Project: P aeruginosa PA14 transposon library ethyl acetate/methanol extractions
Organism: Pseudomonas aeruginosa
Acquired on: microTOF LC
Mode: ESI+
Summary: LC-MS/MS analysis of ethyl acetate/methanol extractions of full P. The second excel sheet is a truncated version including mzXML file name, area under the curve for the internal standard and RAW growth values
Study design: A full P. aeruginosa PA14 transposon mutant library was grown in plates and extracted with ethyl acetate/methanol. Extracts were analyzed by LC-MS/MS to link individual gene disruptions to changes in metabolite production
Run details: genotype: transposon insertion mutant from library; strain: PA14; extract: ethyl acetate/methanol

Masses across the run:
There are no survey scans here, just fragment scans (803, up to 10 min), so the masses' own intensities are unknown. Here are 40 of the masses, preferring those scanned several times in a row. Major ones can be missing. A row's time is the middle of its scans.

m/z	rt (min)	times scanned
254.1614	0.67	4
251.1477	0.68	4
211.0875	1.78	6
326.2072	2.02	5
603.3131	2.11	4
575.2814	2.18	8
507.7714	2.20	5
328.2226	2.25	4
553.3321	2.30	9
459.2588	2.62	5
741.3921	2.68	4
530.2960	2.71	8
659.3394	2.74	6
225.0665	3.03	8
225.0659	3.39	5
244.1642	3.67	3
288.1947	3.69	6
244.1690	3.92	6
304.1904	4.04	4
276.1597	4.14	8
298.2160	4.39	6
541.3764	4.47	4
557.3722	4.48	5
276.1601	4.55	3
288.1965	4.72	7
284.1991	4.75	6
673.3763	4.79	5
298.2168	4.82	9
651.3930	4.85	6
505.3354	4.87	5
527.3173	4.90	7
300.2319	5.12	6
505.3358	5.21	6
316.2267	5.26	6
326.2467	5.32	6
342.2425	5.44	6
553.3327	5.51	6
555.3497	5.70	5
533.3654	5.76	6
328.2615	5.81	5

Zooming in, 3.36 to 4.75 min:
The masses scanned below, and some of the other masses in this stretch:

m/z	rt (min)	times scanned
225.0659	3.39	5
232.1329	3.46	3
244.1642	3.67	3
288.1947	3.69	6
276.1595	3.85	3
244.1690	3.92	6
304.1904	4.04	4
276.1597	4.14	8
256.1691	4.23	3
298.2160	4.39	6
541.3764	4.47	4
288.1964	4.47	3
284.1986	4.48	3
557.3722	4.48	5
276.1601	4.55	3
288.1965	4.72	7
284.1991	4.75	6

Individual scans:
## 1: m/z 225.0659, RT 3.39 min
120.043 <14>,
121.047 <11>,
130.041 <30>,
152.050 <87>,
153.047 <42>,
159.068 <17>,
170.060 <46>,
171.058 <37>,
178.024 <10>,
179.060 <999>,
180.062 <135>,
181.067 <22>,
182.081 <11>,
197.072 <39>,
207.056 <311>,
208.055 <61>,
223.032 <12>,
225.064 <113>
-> phenazine-1-carboxylic acid, O=C(O)c1cccc2nc3ccccc3nc12; C13H8N2O2, [M+H]+. No standard was run. Class: Diazanaphthalenes.
Peak assignments:
152.050 C11H6N+ loss of C2H3NO2
170.060 C11H8NO+ loss of C2HNO
179.060 C12H7N2+ loss of CH2O2
207.056 C13H7N2O+ loss of H2O
225.064 C13H9N2O2+ precursor
Chance of each structure for C13H8N2O2 [M+H]+:
0.95 phenazine-1-carboxylic acid, O=C(O)c1cccc2nc3ccccc3nc12
0.05 other

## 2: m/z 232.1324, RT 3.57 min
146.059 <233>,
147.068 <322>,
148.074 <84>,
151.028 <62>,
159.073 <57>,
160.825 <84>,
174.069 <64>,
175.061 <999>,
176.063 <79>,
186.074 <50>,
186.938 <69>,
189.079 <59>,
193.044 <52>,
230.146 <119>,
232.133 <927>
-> Ion C14H18NO2+, likely [M+H]+ of C14H17NO2; structure open. Class: Quinolines and derivatives.
Peak assignments:
146.059 C9H8NO+ loss of C5H10O
232.133 C14H18NO2+ precursor
Chance of each structure for C14H17NO2 [M+H]+:
0.10 3-hydroxy-2-pentyl-1H-quinolin-4-one, CCCCCc1nc2ccccc2c(O)c1O (in silico)
0.03 CCCCCc1cc(=O)c2cc(O)ccc2[nH]1 (in silico)
0.03 CCCCCc1cc(=O)c2ccc(O)cc2[nH]1 (in silico)
0.84 other

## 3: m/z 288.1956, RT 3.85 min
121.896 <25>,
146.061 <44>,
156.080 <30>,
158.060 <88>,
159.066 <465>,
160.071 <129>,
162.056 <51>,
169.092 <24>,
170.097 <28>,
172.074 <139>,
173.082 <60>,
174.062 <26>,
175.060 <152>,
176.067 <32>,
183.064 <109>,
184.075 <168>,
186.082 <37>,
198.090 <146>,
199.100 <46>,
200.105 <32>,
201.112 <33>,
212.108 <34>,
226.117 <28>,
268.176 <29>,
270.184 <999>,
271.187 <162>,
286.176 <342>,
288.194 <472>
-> The ion is C18H26NO2+. Class: Quinolines and derivatives.
Peak assignments:
146.061 C9H8NO+
158.060 C10H8NO+
162.056 C9H8NO2+
172.074 C11H10NO+
270.184 C18H24NO+ loss of H2O
288.194 C18H26NO2+ precursor

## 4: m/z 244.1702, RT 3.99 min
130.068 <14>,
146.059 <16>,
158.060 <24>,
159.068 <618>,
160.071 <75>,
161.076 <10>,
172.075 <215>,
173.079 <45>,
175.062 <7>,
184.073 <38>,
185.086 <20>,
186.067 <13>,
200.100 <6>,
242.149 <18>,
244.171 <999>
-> HHQ, CCCCCCCc1cc(=O)c2ccccc2[nH]1; C16H21NO, [M+H]+. No standard was run. Class: Quinolines and derivatives.
Peak assignments:
172.075 C11H10NO+ (piece *CCc1cc(=O)c2ccccc2[nH]1)
244.171 C16H22NO+ precursor
Chance of each structure for C16H21NO [M+H]+:
0.99 HHQ, CCCCCCCc1cc(=O)c2ccccc2[nH]1
0.01 other

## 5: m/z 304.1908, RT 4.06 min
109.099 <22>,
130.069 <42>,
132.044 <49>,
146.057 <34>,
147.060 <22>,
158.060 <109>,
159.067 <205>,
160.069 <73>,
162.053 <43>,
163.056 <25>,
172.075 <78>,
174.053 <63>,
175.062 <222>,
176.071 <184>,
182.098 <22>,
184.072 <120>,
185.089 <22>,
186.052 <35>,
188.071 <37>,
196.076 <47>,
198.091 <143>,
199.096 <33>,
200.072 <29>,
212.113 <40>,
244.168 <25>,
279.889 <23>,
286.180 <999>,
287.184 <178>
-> The ion is C18H26NO3+. Class: Quinolines and derivatives.
Peak assignments:
132.044 C8H6NO+
158.060 C10H8NO+
172.075 C11H10NO+
174.053 C10H8NO2+
176.071 C10H10NO2+
286.180 C18H24NO2+ loss of H2O

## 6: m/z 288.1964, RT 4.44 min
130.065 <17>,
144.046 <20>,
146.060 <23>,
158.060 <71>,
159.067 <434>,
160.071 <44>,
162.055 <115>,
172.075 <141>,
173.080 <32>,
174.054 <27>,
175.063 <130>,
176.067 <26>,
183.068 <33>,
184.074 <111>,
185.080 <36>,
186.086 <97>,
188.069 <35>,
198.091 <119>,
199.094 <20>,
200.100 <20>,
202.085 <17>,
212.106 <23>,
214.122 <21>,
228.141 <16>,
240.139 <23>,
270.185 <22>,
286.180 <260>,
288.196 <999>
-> The ion is C18H26NO2+. Class: Quinolines and derivatives.
Peak assignments:
144.046 C9H6NO+
146.060 C9H8NO+
158.060 C10H8NO+
162.055 C9H8NO2+
172.075 C11H10NO+
174.054 C10H8NO2+
188.069 C11H10NO2+
202.085 C12H12NO2+ loss of C6H14
214.122 C14H16NO+ loss of C4H10O
240.139 C16H18NO+
270.185 C18H24NO+ loss of H2O
288.196 C18H26NO2+ precursor

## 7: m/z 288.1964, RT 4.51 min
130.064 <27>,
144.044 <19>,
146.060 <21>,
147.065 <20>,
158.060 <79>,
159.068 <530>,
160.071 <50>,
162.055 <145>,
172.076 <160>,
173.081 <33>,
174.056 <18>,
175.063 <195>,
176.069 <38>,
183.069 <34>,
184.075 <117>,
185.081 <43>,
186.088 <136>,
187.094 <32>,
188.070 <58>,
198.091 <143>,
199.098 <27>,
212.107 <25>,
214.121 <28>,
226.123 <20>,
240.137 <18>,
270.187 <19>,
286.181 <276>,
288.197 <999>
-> The ion is C18H26NO2+. Class: Quinolines and derivatives.
Peak assignments:
130.064 C9H8N+
146.060 C9H8NO+
158.060 C10H8NO+
162.055 C9H8NO2+
172.076 C11H10NO+
188.070 C11H10NO2+
214.121 C14H16NO+ loss of C4H10O
288.197 C18H26NO2+ precursor

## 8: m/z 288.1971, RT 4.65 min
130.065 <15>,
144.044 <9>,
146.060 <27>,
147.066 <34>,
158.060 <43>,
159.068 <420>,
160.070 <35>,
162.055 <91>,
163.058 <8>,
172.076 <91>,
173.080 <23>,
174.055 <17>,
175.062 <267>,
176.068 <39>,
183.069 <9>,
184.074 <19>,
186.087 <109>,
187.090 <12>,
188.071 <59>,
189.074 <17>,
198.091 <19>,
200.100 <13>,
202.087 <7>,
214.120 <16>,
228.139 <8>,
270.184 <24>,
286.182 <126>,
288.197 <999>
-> The ion is C18H26NO2+. Class: Quinolines and derivatives.
Peak assignments:
146.060 C9H8NO+
158.060 C10H8NO+
162.055 C9H8NO2+
172.076 C11H10NO+
174.055 C10H8NO2+
188.071 C11H10NO2+
270.184 C18H24NO+ loss of H2O
288.197 C18H26NO2+ precursor

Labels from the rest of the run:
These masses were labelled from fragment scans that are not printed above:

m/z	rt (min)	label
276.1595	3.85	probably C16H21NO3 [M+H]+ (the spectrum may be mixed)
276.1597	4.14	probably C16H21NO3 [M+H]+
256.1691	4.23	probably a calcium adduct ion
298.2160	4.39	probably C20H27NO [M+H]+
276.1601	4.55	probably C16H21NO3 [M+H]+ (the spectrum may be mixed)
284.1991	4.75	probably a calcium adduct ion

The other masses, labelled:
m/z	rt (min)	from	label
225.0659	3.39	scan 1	phenazine-1-carboxylic acid, C13H8N2O2 [M+H]+
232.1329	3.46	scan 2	probably C14H17NO2 [M+H]+
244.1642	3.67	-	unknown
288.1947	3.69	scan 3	C18H26NO2+
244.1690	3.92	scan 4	HHQ, C16H21NO [M+H]+
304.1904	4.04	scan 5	C18H26NO3+
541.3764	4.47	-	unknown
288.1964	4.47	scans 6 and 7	C18H26NO2+
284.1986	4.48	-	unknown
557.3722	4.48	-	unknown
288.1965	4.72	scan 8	C18H26NO2+